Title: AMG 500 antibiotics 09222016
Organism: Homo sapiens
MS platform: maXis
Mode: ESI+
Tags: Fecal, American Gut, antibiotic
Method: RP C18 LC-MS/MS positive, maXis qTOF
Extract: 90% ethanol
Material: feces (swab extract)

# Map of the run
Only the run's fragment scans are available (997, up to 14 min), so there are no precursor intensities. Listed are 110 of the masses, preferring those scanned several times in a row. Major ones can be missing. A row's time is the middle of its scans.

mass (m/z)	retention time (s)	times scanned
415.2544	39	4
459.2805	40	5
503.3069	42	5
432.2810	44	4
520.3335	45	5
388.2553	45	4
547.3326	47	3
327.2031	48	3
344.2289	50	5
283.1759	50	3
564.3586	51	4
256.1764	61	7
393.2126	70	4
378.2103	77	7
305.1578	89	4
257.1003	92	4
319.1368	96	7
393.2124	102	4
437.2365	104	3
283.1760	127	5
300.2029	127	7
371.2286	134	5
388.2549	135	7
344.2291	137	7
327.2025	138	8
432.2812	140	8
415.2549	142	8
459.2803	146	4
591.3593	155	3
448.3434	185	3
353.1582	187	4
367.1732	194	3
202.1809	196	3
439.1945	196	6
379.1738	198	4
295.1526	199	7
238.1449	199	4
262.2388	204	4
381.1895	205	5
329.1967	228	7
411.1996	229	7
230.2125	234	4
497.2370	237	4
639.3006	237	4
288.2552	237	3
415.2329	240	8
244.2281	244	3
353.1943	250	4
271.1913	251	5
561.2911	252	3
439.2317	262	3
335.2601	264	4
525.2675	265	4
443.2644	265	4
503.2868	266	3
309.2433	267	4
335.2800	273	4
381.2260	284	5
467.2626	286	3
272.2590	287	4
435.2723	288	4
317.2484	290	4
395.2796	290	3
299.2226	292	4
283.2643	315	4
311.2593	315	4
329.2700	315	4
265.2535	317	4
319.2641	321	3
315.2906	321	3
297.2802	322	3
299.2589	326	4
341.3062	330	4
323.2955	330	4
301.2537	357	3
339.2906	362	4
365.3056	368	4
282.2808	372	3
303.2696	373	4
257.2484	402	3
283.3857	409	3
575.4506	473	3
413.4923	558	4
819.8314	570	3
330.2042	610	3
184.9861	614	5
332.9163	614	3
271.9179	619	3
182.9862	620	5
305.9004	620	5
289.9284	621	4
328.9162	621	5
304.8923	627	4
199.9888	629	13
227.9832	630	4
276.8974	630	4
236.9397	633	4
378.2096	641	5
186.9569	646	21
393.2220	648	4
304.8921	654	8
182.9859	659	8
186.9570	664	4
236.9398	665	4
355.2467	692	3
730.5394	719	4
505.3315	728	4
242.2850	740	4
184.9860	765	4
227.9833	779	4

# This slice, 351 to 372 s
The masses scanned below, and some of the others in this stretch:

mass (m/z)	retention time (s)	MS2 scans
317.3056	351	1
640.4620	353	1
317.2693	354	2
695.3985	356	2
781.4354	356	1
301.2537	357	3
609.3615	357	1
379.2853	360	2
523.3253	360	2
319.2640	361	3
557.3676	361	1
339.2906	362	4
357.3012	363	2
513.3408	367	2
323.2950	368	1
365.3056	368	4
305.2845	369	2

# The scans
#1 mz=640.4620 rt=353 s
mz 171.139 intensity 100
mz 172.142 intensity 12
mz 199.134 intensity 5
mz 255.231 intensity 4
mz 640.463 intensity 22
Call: C32H66NO11+; most likely C32H62O11 as [M+NH4]+. No structure assigned. Confidence 0.96.
Ranked candidates for C32H62O11 [M+NH4]+: CCCCCCCC(=O)OCCOCCOCCOCCOCCOCCOCCOCCOC(=O)CCCCCCC: 49% | CCCCCCCC(=O)OCCOCCOCCOCCOCCOCCOCCOCCOC(=O)C(CC)CCCC: 5% | other: 46%

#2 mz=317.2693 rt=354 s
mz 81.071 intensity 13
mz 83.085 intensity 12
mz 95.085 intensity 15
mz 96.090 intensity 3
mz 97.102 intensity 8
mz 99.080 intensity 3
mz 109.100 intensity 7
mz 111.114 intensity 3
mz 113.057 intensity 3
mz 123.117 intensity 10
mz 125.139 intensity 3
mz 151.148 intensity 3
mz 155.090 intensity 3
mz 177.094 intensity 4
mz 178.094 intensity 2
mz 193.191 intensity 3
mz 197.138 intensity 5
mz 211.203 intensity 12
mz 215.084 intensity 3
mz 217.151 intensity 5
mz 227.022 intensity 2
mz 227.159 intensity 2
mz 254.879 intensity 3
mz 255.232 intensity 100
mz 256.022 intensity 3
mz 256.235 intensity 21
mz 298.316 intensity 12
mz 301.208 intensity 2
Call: Likely 2-(2-hydroxyethoxy)ethyl tetradecanoate, CCCCCCCCCCCCCC(=O)OCCOCCO or a close isomer (C18H36O4, [M+H]+). Confidence 0.71. Likely class: Fatty Acyls.

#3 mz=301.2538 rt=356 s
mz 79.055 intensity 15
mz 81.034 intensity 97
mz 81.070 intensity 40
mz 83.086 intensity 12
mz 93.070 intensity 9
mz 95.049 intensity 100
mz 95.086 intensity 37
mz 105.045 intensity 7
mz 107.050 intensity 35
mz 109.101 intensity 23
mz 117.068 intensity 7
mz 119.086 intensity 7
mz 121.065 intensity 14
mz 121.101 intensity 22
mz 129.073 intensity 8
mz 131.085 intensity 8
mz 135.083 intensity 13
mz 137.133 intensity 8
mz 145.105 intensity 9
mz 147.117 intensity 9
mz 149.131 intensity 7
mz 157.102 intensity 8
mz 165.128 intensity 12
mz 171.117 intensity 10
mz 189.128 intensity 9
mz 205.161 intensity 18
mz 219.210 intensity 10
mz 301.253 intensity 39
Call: The ion is C21H33O+. Confidence 0.99.
Ranked candidates: 2-[(1E,8Z,11Z)-heptadeca-1,8,11-trienyl]furan, CCCCCC=CCC=CCCCCCC=Cc1ccco1 as [M+H]+: 44% | 1,4-Epoxy-16-hydroxyheneicos-1,3,12,14-tetraene, CCCCCC(O)C=CC=CCCCCCCCc1ccco1 as [M+H-H2O]+: 9% | other: 47%

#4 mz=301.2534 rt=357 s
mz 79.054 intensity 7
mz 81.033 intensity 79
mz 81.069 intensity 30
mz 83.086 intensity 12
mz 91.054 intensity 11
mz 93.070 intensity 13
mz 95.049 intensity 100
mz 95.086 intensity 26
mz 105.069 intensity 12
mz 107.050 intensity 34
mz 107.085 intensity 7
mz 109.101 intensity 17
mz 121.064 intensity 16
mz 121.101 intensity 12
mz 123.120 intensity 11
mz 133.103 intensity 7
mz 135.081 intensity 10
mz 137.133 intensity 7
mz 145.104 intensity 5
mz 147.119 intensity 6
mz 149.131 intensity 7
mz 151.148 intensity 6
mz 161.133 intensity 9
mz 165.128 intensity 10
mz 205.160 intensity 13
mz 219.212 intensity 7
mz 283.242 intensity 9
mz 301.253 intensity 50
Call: Assigned ions: 109.101 C8H13+, 107.050 C7H7O+, 95.086 C7H11+, 95.049 C6H7O+, 81.069 C6H9+, 81.033 C5H5O+. The ion is C21H33O+. Confidence 0.99.

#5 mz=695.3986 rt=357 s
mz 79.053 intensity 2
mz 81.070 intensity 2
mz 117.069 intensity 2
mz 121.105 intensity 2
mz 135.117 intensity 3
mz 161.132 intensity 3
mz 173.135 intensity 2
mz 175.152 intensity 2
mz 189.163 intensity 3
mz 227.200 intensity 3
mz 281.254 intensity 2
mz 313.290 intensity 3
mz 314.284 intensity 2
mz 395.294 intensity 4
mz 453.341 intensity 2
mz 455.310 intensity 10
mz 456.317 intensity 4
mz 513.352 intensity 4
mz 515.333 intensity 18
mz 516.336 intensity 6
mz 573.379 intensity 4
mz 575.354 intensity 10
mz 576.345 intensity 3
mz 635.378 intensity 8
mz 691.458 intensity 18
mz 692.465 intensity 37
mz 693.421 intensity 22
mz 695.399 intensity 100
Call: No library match. Formula: undetermined. Neutral losses: C2H4O2 to 635.378, C6H12O6 to 515.333. Low-mass fragments fit 161.132 C12H17+, 135.117 C10H15+, 117.069 C9H9+, 81.070 C6H9+.

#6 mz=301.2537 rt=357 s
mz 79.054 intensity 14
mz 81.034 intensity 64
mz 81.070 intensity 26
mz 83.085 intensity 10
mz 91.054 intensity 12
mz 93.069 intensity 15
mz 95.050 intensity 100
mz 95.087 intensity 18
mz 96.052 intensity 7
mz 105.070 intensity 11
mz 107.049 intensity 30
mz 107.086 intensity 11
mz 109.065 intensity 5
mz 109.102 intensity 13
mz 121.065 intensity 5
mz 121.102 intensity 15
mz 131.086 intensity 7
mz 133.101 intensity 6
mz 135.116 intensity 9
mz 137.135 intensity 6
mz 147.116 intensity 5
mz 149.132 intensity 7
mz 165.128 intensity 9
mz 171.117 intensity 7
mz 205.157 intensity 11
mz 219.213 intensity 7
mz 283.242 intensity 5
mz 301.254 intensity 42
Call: The ion is C21H33O+. Confidence 0.99.
Ranked candidates: 2-[(1E,8Z,11Z)-heptadeca-1,8,11-trienyl]furan, CCCCCC=CCC=CCCCCCC=Cc1ccco1 as [M+H]+: 44% | 1,4-Epoxy-16-hydroxyheneicos-1,3,12,14-tetraene, CCCCCC(O)C=CC=CCCCCCCCc1ccco1 as [M+H-H2O]+: 9% | other: 47%

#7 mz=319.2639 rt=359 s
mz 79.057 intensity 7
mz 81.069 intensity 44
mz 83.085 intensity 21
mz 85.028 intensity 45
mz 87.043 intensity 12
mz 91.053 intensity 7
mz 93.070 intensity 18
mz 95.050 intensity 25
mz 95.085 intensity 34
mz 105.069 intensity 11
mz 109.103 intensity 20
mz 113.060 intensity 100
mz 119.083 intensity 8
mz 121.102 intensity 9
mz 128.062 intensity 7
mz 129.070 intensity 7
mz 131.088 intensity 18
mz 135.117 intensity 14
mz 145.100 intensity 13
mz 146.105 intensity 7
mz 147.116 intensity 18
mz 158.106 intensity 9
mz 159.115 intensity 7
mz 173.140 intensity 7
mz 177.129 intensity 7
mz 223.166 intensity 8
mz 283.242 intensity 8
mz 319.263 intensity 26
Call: The ion is C21H35O2+. Confidence 1.00.
Ranked candidates for C21H34O2 [M+H]+: 1-Hydroxy-2,5,12,15-heneicosatetraen-4-one, CCCCCC=CCC=CCCCCCC=CC(=O)C=CCO: 26% | henicosa-12,15,18-triene-2,4-dione, CCC=CCC=CCC=CCCCCCCCC(=O)CC(C)=O: 5% | other: 69%

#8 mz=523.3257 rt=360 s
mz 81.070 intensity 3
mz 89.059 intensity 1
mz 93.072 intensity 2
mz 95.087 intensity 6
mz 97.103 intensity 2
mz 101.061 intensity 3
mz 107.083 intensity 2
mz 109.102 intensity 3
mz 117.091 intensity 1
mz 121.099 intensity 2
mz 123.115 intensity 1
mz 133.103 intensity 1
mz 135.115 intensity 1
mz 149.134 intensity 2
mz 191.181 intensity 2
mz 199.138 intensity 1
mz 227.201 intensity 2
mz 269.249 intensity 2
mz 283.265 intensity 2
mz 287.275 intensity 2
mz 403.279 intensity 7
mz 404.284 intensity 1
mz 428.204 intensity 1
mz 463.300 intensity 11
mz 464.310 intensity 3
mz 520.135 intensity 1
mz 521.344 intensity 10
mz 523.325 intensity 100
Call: Ion formula probably C27H48NaO8+. This scan alone may not settle the call. Confidence 0.70.
Ranked candidates for C27H48O8 [M+Na]+: 2,3-diacetyloxypropyl 12-acetyloxyoctadecanoate, CCCCCCC(CCCCCCCCCCC(=O)OCC(COC(C)=O)OC(C)=O)OC(C)=O: 24% | other: 76%

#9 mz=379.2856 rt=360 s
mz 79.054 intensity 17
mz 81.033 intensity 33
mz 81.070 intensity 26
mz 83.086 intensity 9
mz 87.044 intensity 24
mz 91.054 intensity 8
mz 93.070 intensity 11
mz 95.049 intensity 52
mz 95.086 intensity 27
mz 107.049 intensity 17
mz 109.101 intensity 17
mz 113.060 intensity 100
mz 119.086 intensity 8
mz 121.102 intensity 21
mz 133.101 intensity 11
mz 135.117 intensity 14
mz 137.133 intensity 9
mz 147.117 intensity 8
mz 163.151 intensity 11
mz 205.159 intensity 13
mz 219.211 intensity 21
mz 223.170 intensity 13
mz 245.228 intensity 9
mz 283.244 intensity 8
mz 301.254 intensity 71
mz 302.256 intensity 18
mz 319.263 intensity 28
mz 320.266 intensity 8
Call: [M+H]+ of C23H38O4; a weak lead is Persenone A, CCCCCC=CCC=CCCCCCC=CC(=O)CC(O)COC(C)=O or something close to it. Confidence 0.52.

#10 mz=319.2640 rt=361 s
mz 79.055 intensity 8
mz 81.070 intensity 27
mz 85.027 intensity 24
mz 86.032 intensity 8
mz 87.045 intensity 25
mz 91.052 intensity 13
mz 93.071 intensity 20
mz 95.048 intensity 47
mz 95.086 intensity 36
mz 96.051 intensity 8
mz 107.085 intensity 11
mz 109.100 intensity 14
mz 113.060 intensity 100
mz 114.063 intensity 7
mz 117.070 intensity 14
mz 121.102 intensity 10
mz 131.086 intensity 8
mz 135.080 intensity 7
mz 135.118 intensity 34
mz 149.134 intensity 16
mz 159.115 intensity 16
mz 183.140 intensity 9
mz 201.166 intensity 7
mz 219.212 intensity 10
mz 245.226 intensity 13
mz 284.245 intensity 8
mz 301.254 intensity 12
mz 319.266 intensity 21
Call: The ion is C21H35O2+. Confidence 1.00.

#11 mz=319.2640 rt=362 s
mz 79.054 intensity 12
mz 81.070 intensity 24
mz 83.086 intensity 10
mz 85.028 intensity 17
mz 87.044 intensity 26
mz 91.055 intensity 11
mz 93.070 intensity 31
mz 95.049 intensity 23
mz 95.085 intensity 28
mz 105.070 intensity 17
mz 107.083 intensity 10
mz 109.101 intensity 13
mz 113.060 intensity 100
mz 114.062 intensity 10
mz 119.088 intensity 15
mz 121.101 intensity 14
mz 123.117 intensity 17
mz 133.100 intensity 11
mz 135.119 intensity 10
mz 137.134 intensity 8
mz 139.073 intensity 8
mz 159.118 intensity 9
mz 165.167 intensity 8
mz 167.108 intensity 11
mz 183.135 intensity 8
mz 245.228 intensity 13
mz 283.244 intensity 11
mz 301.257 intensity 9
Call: The ion is C21H35O2+. Confidence 1.00.

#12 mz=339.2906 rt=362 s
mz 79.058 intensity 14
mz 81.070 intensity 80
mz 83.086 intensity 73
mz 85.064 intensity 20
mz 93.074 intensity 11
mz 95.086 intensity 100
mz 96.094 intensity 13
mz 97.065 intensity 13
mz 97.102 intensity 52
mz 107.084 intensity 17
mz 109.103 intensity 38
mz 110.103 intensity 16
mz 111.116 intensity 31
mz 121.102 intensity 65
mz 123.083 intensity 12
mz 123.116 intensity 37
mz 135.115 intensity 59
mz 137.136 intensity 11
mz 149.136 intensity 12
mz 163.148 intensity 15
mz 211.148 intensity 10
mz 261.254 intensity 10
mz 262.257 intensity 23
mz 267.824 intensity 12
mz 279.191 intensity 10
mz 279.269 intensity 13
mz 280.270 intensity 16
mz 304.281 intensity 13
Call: Assigned product ions: 123.116 C9H15+, 121.102 C9H13+, 97.102 C7H13+, 95.086 C7H11+, 83.086 C6H11+, 81.070 C6H9+. The ion is C21H39O3+. Confidence 1.00. Likely class: Glycerolipids.

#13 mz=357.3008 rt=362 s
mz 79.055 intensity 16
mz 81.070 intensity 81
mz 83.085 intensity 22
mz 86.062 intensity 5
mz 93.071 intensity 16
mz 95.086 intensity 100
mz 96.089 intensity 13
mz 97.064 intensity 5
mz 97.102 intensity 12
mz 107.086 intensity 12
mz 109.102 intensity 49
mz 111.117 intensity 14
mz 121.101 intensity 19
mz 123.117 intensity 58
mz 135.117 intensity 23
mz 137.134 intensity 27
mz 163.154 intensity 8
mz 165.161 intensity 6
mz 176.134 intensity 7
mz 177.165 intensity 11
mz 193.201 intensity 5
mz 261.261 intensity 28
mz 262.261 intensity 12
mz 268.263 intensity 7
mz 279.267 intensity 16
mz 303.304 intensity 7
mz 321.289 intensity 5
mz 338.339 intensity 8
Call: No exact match. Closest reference: 2,4-dihydroxyheptadecyl acetate, CCCCCCCCCCCCCC(O)CC(O)COC(C)=O ([M+H]+ 331.2843), shifted by +26.0157 (+C2H2). Likely C21H40O4, observed as [M+H]+. Reads as C2H2 more (two carbons and a double bond). The link is tentative.

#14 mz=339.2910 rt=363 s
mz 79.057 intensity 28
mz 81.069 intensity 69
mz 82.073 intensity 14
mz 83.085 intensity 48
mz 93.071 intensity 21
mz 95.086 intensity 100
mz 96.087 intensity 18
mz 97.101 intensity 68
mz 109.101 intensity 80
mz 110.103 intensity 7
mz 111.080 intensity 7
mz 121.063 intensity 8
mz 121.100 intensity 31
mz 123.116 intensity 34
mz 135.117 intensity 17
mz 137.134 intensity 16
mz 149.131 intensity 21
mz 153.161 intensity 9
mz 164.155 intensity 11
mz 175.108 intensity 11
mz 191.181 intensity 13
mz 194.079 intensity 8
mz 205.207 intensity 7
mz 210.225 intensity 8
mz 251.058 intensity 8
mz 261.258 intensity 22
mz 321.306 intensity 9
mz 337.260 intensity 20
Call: Appears at about the same time as scan 13, and together they fit one molecule, C21H40O4, as [M+H]+ there and [M+H-H2O]+ here. That would make the ion C21H39O3+.

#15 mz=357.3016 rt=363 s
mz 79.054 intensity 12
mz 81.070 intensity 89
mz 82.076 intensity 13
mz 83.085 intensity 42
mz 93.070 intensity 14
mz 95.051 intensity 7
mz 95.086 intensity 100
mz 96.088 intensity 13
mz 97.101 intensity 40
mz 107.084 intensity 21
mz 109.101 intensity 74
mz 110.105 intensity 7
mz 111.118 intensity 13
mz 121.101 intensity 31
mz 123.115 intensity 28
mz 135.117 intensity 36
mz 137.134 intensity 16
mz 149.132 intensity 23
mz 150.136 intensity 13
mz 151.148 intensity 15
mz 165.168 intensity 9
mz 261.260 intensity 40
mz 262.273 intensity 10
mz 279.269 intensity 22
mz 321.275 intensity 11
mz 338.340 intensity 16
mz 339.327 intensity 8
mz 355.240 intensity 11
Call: Fragments: 109.101 C8H13+, 95.086 C7H11+, 83.085 C6H11+, 81.070 C6H9+. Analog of Avocadene 2-acetate (C=CCCCCCCCCCCCC(O)CC(CO)OC(C)=O); mass difference +28.0313, +C2H4. Likely C21H40O4, observed as [M+H]+. Suggests C2H4 more (chain two carbons longer, or two methyls). Treat the relationship as a lead only.

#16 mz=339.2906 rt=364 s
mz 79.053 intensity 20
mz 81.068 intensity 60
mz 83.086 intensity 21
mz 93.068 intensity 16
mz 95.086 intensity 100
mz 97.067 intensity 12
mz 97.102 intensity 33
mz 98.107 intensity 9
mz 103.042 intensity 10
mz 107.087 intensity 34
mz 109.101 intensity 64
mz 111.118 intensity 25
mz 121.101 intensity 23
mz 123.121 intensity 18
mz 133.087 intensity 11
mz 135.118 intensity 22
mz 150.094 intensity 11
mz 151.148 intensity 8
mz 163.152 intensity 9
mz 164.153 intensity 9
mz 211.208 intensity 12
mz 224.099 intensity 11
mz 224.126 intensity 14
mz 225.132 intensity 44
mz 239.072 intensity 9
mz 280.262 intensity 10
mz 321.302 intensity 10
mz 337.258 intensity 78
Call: Appears at about the same time as scan 13, and the two masses fit one molecule, C21H40O4, as [M+H]+ there and [M+H-H2O]+ here. That would make the ion C21H39O3+.

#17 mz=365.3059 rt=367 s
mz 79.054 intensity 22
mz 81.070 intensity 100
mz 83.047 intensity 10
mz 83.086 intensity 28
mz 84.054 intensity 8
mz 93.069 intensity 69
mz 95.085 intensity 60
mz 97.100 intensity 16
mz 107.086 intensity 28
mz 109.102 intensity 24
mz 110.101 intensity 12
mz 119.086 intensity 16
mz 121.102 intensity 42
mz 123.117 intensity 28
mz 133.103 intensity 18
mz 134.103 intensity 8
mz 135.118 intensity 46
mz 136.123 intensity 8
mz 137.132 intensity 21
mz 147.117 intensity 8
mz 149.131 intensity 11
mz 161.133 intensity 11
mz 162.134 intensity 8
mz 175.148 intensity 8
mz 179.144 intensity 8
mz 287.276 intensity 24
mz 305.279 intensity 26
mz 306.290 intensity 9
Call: Assigned product ions: 95.085 C7H11+, 93.069 C7H9+, 81.070 C6H9+. The ion is C23H41O3+. Confidence 1.00.

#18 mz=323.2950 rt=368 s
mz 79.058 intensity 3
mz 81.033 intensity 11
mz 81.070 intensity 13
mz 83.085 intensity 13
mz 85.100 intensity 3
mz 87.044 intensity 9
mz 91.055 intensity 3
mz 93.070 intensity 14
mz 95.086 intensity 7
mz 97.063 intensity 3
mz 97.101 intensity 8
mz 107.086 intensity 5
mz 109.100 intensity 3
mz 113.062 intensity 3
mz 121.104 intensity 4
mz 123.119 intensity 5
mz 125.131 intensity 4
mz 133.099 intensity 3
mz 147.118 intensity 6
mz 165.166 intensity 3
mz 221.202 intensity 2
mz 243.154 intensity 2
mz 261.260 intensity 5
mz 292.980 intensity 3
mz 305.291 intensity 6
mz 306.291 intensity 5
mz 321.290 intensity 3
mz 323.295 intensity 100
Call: The ion is C21H39O2+. Confidence 0.99.

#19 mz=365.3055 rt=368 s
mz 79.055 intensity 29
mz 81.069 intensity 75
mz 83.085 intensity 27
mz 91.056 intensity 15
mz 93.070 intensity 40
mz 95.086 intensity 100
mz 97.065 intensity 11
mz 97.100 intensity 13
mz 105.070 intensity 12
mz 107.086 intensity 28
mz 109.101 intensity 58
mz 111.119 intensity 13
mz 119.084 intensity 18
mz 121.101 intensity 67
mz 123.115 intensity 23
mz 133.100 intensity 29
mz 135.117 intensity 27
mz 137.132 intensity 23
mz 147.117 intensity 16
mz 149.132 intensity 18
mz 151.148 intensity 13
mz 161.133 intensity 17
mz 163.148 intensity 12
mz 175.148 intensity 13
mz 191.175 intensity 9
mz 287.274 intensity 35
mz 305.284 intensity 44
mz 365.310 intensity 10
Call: Peaks explained: 121.101 C9H13+, 109.101 C8H13+, 95.086 C7H11+, 81.069 C6H9+. The ion is C23H41O3+. Confidence 1.00.

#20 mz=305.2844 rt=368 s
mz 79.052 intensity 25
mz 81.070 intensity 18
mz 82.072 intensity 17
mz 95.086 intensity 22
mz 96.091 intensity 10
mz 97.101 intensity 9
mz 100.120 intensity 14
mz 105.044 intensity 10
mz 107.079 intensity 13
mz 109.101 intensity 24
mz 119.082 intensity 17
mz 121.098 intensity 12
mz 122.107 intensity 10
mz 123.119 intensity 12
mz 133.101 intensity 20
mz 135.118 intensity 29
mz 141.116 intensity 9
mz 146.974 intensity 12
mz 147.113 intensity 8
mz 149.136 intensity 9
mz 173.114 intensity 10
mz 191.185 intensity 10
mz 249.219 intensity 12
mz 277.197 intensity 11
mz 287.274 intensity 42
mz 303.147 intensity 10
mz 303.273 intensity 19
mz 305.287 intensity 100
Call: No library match. Formula: undetermined. Neutral losses: H2O to 287.274. Low-mass fragments fit 133.101 C10H13+, 109.101 C8H13+, 105.044 C6H5N2+, 95.086 C7H11+, 81.070 C6H9+.

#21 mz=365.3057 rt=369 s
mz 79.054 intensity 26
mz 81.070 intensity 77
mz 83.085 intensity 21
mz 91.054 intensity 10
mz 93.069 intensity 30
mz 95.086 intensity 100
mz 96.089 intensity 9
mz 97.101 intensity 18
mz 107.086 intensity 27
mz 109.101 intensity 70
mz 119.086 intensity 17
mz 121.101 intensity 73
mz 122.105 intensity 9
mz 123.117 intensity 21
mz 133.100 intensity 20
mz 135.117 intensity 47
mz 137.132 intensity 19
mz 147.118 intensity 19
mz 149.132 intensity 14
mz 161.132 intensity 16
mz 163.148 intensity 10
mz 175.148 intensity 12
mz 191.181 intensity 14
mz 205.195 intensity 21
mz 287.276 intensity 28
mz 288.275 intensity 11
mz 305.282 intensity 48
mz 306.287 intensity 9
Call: The ion is C23H41O3+. Confidence 1.00.

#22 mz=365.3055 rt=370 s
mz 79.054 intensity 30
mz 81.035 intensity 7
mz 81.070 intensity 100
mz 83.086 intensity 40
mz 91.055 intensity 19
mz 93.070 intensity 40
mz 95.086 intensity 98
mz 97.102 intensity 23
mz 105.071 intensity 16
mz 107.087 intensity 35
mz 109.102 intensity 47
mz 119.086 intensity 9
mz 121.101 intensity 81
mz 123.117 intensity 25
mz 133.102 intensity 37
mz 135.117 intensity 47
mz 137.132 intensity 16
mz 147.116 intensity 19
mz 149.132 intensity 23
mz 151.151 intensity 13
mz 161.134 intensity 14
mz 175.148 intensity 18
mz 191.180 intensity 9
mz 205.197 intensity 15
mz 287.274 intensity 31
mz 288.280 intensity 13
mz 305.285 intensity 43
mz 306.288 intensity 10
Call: The ion is C23H41O3+. Confidence 1.00.

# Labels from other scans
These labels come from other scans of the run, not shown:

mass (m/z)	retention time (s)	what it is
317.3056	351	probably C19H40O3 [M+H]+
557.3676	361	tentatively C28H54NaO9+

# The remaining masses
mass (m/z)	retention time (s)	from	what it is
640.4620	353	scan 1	probably C32H62O11 [M+NH4]+
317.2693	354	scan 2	likely 2-(2-hydroxyethoxy)ethyl tetradecanoate or an isomer, C18H36O4 [M+H]+, usually a lab contaminant
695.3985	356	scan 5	unassigned
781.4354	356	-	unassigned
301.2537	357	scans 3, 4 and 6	C21H33O+
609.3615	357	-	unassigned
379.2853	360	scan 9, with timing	tentatively Persenone A or an isomer, C23H38O4 [M+H]+, though it may just be [M+Na]+ of the molecule that gives 357.3012 (C21H40O4)
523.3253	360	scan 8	tentatively C27H48NaO8+
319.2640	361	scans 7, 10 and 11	C21H35O2+
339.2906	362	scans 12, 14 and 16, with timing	probably [M+H-H2O]+ of the molecule that gives 357.3012 (C21H40O4)
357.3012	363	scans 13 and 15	probably C21H40O4 [M+H]+
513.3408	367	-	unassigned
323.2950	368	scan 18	C21H39O2+
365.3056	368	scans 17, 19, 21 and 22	C23H41O3+
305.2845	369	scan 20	unassigned

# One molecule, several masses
- At 363 s, 2 masses probably come from one molecule, C21H40O4: 357.3012 [M+H]+ and 339.2906 [M+H-H2O]+.